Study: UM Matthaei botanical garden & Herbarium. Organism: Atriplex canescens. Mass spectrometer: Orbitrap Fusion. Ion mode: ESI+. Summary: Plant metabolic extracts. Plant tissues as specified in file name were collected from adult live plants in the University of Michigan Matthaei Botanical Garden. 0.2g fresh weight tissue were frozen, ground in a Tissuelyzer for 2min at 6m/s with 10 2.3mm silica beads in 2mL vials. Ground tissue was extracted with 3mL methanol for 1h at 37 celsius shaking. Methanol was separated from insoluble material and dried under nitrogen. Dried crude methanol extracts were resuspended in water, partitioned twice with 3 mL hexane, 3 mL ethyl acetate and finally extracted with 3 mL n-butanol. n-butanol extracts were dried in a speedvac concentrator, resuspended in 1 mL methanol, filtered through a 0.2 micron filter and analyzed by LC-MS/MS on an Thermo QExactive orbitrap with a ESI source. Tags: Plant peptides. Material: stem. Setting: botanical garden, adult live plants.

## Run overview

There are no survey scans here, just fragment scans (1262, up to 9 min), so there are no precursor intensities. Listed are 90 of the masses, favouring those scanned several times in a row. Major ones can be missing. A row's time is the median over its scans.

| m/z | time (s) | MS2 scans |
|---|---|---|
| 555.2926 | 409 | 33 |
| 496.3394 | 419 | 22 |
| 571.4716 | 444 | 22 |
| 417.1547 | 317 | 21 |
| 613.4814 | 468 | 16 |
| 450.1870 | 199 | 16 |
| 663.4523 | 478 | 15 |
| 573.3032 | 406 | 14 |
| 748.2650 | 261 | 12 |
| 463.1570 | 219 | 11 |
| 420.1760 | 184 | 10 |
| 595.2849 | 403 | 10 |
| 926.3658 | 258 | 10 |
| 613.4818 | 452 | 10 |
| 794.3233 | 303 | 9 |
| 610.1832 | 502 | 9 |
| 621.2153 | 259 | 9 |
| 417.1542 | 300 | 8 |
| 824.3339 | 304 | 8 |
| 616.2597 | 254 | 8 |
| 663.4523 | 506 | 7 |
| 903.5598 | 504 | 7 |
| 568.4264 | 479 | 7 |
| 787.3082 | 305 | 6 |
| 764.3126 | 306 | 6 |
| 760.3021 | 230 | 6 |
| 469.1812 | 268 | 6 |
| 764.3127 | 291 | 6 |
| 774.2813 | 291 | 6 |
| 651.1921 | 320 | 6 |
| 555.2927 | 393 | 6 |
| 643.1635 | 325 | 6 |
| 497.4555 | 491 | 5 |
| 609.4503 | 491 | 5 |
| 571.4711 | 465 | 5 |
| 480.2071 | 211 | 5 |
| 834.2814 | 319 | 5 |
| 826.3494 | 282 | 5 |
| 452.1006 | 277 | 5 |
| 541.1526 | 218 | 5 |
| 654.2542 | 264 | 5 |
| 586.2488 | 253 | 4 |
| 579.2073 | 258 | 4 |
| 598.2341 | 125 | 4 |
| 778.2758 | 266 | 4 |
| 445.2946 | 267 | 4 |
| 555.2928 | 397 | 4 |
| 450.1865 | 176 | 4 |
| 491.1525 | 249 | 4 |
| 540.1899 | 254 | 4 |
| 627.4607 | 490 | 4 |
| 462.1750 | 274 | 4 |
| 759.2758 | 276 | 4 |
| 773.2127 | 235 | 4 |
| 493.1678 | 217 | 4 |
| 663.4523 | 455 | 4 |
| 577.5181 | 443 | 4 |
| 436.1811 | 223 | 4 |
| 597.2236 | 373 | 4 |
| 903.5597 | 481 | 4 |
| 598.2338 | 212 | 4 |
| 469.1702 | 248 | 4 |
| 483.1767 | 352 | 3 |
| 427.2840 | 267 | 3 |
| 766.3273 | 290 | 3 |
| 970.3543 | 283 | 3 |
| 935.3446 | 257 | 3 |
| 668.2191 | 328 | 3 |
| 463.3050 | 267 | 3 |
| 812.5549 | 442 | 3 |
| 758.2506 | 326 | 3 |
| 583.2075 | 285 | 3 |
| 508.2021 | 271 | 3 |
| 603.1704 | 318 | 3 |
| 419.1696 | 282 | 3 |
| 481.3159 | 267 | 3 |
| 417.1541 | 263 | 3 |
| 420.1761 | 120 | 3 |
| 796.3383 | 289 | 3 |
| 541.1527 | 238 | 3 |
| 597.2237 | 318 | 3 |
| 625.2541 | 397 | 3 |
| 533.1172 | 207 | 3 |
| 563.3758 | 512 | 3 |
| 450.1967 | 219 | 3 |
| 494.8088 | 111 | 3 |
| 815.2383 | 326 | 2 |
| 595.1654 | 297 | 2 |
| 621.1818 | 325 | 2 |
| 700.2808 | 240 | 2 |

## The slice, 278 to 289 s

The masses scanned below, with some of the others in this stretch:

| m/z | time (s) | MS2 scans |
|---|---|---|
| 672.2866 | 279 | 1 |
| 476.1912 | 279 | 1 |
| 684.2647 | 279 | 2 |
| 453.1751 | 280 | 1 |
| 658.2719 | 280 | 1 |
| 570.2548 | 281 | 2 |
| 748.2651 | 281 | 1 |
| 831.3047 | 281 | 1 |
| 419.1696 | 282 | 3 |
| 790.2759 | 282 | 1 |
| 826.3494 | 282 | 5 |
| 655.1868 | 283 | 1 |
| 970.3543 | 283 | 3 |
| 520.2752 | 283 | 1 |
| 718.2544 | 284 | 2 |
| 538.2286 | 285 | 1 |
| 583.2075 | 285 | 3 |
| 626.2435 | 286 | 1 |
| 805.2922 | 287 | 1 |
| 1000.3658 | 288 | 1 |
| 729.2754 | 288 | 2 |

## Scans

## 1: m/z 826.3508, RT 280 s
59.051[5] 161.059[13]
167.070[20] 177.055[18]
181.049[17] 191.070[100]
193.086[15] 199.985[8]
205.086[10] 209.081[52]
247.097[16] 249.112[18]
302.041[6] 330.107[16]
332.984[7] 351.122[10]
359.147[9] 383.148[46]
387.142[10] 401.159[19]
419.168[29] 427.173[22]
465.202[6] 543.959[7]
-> C39H56NO18+; most likely C39H52O18 as [M+NH4]+. No structure assigned.
Fragment ions:
- 161.059 C10H9O2+
- 167.070 C9H11O3+
- 177.055 C10H9O3+
- 181.049 C9H9O4+
- 191.070 C11H11O3+
- 193.086 C11H13O3+
- 205.086 C12H13O3+
- 209.081 C11H13O4+
- 247.097 C14H15O4+
- 249.112 C14H17O4+
- 351.122 C21H19O5+
- 383.148 C22H23O6+
- 401.159 C22H25O7+
- 419.168 C22H27O8+

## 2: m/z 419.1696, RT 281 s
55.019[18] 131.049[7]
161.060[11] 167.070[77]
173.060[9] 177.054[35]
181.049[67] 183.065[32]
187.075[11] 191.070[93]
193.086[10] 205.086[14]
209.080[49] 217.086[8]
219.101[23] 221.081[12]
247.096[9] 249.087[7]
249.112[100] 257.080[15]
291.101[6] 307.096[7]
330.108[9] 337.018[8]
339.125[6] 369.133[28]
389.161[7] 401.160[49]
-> The ion is C22H27O8+.
Fragment ions:
- 55.019 C3H3O+
- 131.049 C9H7O+
- 161.060 C10H9O2+
- 167.070 C9H11O3+
- 173.060 C11H9O2+
- 177.054 C10H9O3+
- 181.049 C9H9O4+
- 183.065 C9H11O4+
- 187.075 C12H11O2+
- 191.070 C11H11O3+
- 193.086 C11H13O3+
- 205.086 C12H13O3+
- 209.080 C11H13O4+
- 217.086 C13H13O3+
- 219.101 C13H15O3+
- 221.081 C12H13O4+ loss of C10H14O4
- 247.096 C14H15O4+ loss of C8H12O4
- 249.112 C14H17O4+ loss of C8H10O4
- 257.080 C15H13O4+ loss of C7H14O4
- 291.101 C19H15O3+
- 307.096 C19H15O4+
- 369.133 C21H21O6+
- 389.161 C21H25O7+ loss of CH2O
- 401.160 C22H25O7+ loss of H2O

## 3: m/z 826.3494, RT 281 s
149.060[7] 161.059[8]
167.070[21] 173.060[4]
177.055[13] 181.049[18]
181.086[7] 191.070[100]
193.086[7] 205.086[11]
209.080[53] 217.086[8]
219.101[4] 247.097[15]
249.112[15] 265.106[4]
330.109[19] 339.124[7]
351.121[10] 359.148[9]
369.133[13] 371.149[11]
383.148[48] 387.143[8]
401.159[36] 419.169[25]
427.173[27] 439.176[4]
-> C39H56NO18+; most likely C39H52O18 as [M+NH4]+. No structure assigned.
Fragment ions:
- 149.060 C9H9O2+
- 161.059 C10H9O2+
- 167.070 C9H11O3+
- 173.060 C11H9O2+
- 177.055 C10H9O3+
- 181.049 C9H9O4+
- 181.086 C10H13O3+
- 191.070 C11H11O3+
- 193.086 C11H13O3+
- 205.086 C12H13O3+
- 209.080 C11H13O4+
- 217.086 C13H13O3+
- 247.097 C14H15O4+
- 249.112 C14H17O4+
- 265.106 C14H17O5+
- 330.109 C18H18O6+•
- 351.121 C21H19O5+
- 359.148 C20H23O6+
- 369.133 C21H21O6+
- 371.149 C21H23O6+
- 383.148 C22H23O6+
- 387.143 C21H23O7+
- 401.159 C22H25O7+
- 419.169 C22H27O8+
- 427.173 C24H27O7+
- 439.176 C25H27O7+

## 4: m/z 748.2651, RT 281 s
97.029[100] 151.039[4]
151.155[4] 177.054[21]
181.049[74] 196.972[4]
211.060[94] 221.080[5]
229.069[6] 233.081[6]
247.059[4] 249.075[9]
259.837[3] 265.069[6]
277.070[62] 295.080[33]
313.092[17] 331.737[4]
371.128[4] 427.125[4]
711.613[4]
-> C32H46NO19+; most likely C32H42O19 as [M+NH4]+. No structure assigned.
Fragment ions:
- 97.029 C5H5O2+
- 177.054 C10H9O3+
- 181.049 C9H9O4+
- 211.060 C10H11O5+
- 221.080 C12H13O4+
- 229.069 C10H13O6+
- 233.081 C13H13O4+
- 249.075 C13H13O5+
- 277.070 C14H13O6+
- 295.080 C14H15O7+
- 313.092 C14H17O8+

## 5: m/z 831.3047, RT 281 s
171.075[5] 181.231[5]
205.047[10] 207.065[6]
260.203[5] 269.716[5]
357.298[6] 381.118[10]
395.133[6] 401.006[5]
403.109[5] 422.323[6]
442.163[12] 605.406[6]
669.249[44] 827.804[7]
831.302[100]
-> Comes out with scan 1, and together they fit one molecule, C39H52O18, as [M+NH4]+ there and [M+Na]+ here. The ion is then C39H52NaO18+.
Fragment ions:
- 205.047 C9H10NaO4+
- 207.065 C11H11O4+
- 357.298 C21H41O4+
- 381.118 C18H21O9+
- 395.133 C19H23O9+
- 442.163 C24H26O8+•
- 669.249 C33H42NaO13+ loss of C6H10O5
- 831.302 C39H52NaO18+ precursor

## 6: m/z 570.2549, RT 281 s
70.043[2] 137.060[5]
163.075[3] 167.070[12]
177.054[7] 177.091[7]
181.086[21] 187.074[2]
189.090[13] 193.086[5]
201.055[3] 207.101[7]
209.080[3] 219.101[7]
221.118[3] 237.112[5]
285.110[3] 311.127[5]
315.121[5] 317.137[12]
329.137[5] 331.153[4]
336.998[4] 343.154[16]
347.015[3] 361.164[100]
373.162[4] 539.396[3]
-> Tentatively COc1cc(C2Oc3c(OC)cc(CCCO)cc3C2COC2OC(CO)C(O)C(O)C2O)cc(OC)c1O or a related isomer (C27H36O12, [M+NH4]+).
Fragment ions:
- 137.060 C8H9O2+
- 167.070 C9H11O3+
- 177.054 C10H9O3+
- 177.091 C11H13O2+
- 181.086 C10H13O3+
- 189.090 C12H13O2+
- 193.086 C11H13O3+
- 207.101 C12H15O3+
- 219.101 C13H15O3+
- 237.112 C13H17O4+
- 311.127 C19H19O4+
- 317.137 C18H21O5+
- 331.153 C19H23O5+
- 343.154 C20H23O5+
- 361.164 C20H25O6+

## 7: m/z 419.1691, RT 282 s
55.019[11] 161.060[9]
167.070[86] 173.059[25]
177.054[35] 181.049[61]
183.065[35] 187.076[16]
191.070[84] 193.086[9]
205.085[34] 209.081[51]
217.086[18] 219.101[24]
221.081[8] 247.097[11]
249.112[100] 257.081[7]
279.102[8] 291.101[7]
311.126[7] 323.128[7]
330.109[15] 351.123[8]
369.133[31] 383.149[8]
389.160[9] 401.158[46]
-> The ion is C22H27O8+.
Ranked candidates:
- syringaresinol, COc1cc(C2OCC3C(c4cc(OC)c(O)c(OC)c4)OCC23)cc(OC)c1O as [M+H]+: 15%
- COc1cc(C2OC(c3cc(OC)c(O)c(OC)c3)C(CO)C2CO)cc(OC)c1O as [M+H-H2O]+: 5%
- none of these: 80%
Fragment ions:
- 55.019 C3H3O+
- 161.060 C10H9O2+
- 167.070 C9H11O3+
- 173.059 C11H9O2+
- 177.054 C10H9O3+
- 181.049 C9H9O4+
- 183.065 C9H11O4+
- 187.076 C12H11O2+
- 191.070 C11H11O3+
- 193.086 C11H13O3+
- 205.085 C12H13O3+
- 209.081 C11H13O4+
- 217.086 C13H13O3+
- 219.101 C13H15O3+
- 221.081 C12H13O4+ loss of C10H14O4
- 247.097 C14H15O4+ loss of C8H12O4
- 249.112 C14H17O4+ loss of C8H10O4
- 257.081 C15H13O4+ loss of C7H14O4
- 291.101 C19H15O3+
- 311.126 C19H19O4+ loss of C3H8O4
- 323.128 C20H19O4+
- 330.109 C18H18O6+•
- 351.123 C21H19O5+
- 369.133 C21H21O6+
- 383.149 C22H23O6+ loss of 2 H2O
- 389.160 C21H25O7+ loss of CH2O
- 401.158 C22H25O7+ loss of H2O

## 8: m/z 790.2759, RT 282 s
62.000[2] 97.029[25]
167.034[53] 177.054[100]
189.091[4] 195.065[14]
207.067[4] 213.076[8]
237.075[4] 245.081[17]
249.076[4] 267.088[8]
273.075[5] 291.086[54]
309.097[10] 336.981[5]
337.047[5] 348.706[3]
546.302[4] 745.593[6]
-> Best ion formula, uncertain: C34H48NO20+.
Fragment ions:
- 97.029 C5H5O2+
- 167.034 C8H7O4+
- 177.054 C10H9O3+
- 189.091 C12H13O2+
- 195.065 C10H11O4+
- 213.076 C10H13O5+
- 245.081 C14H13O4+
- 273.075 C15H13O5+
- 291.086 C15H15O6+
- 309.097 C15H17O7+

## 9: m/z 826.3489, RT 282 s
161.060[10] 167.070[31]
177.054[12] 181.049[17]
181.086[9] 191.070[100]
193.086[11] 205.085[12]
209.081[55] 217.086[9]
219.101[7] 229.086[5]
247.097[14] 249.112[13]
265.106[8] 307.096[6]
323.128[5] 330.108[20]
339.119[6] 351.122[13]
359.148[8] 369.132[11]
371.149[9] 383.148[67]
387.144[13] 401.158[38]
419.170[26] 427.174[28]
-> C39H56NO18+; most likely C39H52O18 as [M+NH4]+. No structure assigned.
Fragment ions:
- 161.060 C10H9O2+
- 167.070 C9H11O3+
- 177.054 C10H9O3+
- 181.049 C9H9O4+
- 181.086 C10H13O3+
- 191.070 C11H11O3+
- 193.086 C11H13O3+
- 205.085 C12H13O3+
- 209.081 C11H13O4+
- 217.086 C13H13O3+
- 219.101 C13H15O3+
- 229.086 C14H13O3+
- 247.097 C14H15O4+
- 249.112 C14H17O4+
- 265.106 C14H17O5+
- 307.096 C19H15O4+
- 323.128 C20H19O4+
- 351.122 C21H19O5+
- 359.148 C20H23O6+
- 369.132 C21H21O6+
- 371.149 C21H23O6+
- 383.148 C22H23O6+
- 387.144 C21H23O7+
- 401.158 C22H25O7+
- 419.170 C22H27O8+
- 427.174 C24H27O7+

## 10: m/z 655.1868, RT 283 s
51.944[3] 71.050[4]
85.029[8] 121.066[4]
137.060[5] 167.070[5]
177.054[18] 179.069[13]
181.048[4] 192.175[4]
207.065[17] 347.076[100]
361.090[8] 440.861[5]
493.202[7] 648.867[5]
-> The ion is C29H35O17+.
Fragment ions:
- 71.050 C4H7O+
- 85.029 C4H5O2+
- 121.066 C8H9O+
- 137.060 C8H9O2+
- 167.070 C9H11O3+
- 177.054 C10H9O3+
- 179.069 C10H11O3+
- 207.065 C11H11O4+
- 347.076 C17H15O8+
- 361.090 C18H17O8+

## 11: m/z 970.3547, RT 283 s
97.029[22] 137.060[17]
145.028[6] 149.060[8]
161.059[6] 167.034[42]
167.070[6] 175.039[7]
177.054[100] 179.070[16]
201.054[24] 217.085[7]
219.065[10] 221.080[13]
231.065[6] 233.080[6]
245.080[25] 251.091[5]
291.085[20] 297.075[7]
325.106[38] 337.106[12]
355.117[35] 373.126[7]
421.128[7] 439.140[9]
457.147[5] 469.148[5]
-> Best ion formula, uncertain: C44H60NO23+. Another ion of the same compound would help confirm this.
Fragment ions:
- 97.029 C5H5O2+
- 137.060 C8H9O2+
- 145.028 C9H5O2+
- 149.060 C9H9O2+
- 161.059 C10H9O2+
- 167.034 C8H7O4+
- 167.070 C9H11O3+
- 175.039 C10H7O3+
- 177.054 C10H9O3+
- 179.070 C10H11O3+
- 201.054 C12H9O3+
- 217.085 C13H13O3+
- 219.065 C12H11O4+
- 221.080 C12H13O4+
- 231.065 C13H11O4+
- 233.080 C13H13O4+
- 245.080 C14H13O4+
- 251.091 C13H15O5+
- 291.085 C15H15O6+
- 297.075 C17H13O5+
- 325.106 C19H17O5+
- 337.106 C20H17O5+
- 355.117 C20H19O6+
- 421.128 C24H21O7+
- 457.147 C24H25O9+
- 469.148 C25H25O9+

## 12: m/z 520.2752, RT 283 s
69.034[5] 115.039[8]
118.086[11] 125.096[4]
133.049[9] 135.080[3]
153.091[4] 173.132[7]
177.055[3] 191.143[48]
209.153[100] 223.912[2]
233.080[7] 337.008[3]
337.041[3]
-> The ion is C24H42NO11+.
Fragment ions:
- 69.034 C4H5O+
- 115.039 C5H7O3+
- 133.049 C5H9O4+
- 173.132 C13H17+
- 191.143 C13H19O+
- 209.153 C13H21O2+
- 233.080 C13H13O4+

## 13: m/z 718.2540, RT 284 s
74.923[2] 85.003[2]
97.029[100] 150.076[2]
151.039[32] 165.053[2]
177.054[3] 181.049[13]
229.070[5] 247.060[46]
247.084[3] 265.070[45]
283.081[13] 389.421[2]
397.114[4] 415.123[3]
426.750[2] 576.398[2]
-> C31H44NO18+; most likely C31H40O18 as [M+NH4]+. No structure assigned.
Fragment ions:
- 97.029 C5H5O2+
- 151.039 C8H7O3+
- 181.049 C9H9O4+
- 229.070 C10H13O6+
- 247.060 C13H11O5+
- 265.070 C13H13O6+
- 283.081 C13H15O7+
- 397.114 C18H21O10+

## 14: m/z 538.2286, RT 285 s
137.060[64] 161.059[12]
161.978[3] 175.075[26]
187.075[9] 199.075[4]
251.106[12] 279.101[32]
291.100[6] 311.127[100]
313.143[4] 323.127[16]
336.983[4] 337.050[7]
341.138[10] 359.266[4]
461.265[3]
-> [M+NH4]+ of C26H32O11. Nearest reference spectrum Dehydrodiconiferyl alcohol 4-O-beta-D-glucopyranoside, COc1cc(C2Oc3c(OC)cc(C=CCO)cc3C2CO)ccc1OC1OC(CO)C(O)C(O)C1O; the fit is partial, so an isomer is as likely.
Fragment ions:
- 137.060 C8H9O2+
- 161.059 C10H9O2+
- 175.075 C11H11O2+
- 187.075 C12H11O2+
- 199.075 C13H11O2+
- 251.106 C17H15O2+
- 279.101 C18H15O3+
- 291.100 C19H15O3+
- 311.127 C19H19O4+
- 341.138 C20H21O5+ loss of C6H15NO6

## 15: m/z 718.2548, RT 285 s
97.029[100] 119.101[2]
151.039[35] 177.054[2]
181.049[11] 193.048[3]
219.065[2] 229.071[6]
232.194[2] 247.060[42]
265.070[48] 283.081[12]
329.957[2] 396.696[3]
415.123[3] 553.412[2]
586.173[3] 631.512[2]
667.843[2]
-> C31H44NO18+; most likely C31H40O18 as [M+NH4]+. No structure assigned.
Fragment ions:
- 97.029 C5H5O2+
- 151.039 C8H7O3+
- 181.049 C9H9O4+
- 229.071 C10H13O6+
- 247.060 C13H11O5+
- 265.070 C13H13O6+
- 283.081 C13H15O7+

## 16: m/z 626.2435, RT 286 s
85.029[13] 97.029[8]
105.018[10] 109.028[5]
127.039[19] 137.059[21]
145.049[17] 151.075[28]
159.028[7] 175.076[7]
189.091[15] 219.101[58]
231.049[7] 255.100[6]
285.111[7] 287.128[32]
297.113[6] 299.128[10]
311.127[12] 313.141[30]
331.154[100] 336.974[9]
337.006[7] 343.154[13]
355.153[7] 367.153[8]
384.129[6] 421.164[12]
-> C29H40NO14+; most likely C29H36O14 as [M+NH4]+. No structure assigned.
Ranked candidates for C29H36O14 [M+NH4]+:
- COc1cc(C2Oc3c(OC)cc(CCCO)cc3C2COC2OC(COC(=O)CC(=O)O)C(O)C(O)C2O)ccc1O (in silico): 21%
- none of these: 79%
Fragment ions:
- 85.029 C4H5O2+
- 97.029 C5H5O2+
- 105.018 C3H5O4+
- 109.028 C6H5O2+
- 127.039 C6H7O3+
- 137.059 C8H9O2+
- 145.049 C6H9O4+
- 151.075 C9H11O2+
- 159.028 C6H7O5+
- 175.076 C11H11O2+
- 189.091 C12H13O2+
- 219.101 C13H15O3+
- 231.049 C9H11O7+
- 285.111 C17H17O4+
- 287.128 C17H19O4+
- 299.128 C18H19O4+
- 311.127 C19H19O4+
- 331.154 C19H23O5+
- 343.154 C20H23O5+
- 355.153 C21H23O5+
- 367.153 C22H23O5+
- 384.129 C17H22NO9+

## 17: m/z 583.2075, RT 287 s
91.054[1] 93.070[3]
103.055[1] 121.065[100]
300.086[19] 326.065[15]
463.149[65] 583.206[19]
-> Candidate ion formulas, none certain: C33H31N2O8+ 0.37. Small ions: 121.065 C8H9O+.

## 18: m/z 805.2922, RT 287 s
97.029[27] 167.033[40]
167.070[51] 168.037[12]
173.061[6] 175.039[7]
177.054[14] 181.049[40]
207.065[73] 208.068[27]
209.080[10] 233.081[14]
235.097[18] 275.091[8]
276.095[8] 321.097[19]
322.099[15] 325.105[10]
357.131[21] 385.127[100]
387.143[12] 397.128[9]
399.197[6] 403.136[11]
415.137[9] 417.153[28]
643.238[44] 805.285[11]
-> The ion is C39H49O18+.
Fragment ions:
- 97.029 C5H5O2+
- 167.033 C8H7O4+
- 167.070 C9H11O3+
- 175.039 C10H7O3+
- 177.054 C10H9O3+
- 181.049 C9H9O4+
- 207.065 C11H11O4+
- 209.080 C11H13O4+
- 233.081 C13H13O4+
- 235.097 C13H15O4+
- 275.091 C15H15O5+
- 321.097 C16H17O7+
- 322.099 C23H14O2+•
- 385.127 C21H21O7+
- 387.143 C21H23O7+
- 397.128 C22H21O7+
- 415.137 C22H23O8+
- 417.153 C22H25O8+
- 643.238 C33H39O13+ loss of C6H10O5
- 805.285 C39H49O18+ precursor

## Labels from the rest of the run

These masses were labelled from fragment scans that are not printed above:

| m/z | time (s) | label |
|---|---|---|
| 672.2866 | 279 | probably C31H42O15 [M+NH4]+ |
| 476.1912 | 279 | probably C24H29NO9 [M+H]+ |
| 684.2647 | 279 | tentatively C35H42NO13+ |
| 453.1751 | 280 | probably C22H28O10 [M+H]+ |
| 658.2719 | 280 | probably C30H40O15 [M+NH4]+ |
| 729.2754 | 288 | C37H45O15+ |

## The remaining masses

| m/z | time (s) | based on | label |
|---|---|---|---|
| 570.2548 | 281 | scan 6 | tentatively COc1cc(C2Oc3c(OC)cc(CCCO)cc3C2COC2OC(CO)C(O)C(O)C2O)cc(OC)c1O or an isomer, C27H36O12 [M+NH4]+ |
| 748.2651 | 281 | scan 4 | probably C32H42O19 [M+NH4]+ |
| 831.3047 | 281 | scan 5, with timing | probably [M+Na]+ of the molecule that gives 826.3494 (C39H52O18) |
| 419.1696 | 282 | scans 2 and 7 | C22H27O8+ |
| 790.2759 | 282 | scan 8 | tentatively C34H48NO20+ |
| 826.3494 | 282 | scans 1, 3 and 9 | probably C39H52O18 [M+NH4]+ |
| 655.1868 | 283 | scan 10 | C29H35O17+ |
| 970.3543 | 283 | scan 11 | tentatively C44H60NO23+ |
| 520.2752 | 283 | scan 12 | C24H42NO11+ |
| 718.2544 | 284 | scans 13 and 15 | probably C31H40O18 [M+NH4]+ |
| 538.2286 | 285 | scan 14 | tentatively Dehydrodiconiferyl alcohol 4-O-beta-D-glucopyranoside or an isomer, C26H32O11 [M+NH4]+ |
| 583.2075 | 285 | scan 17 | unlabelled |
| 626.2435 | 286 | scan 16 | probably C29H36O14 [M+NH4]+ |
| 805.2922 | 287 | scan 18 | C39H49O18+ |
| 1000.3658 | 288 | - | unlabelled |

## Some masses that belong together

- At 282 s, 2 masses probably come from one molecule, C39H52O18: 826.3494 [M+NH4]+ and 831.3047 [M+Na]+.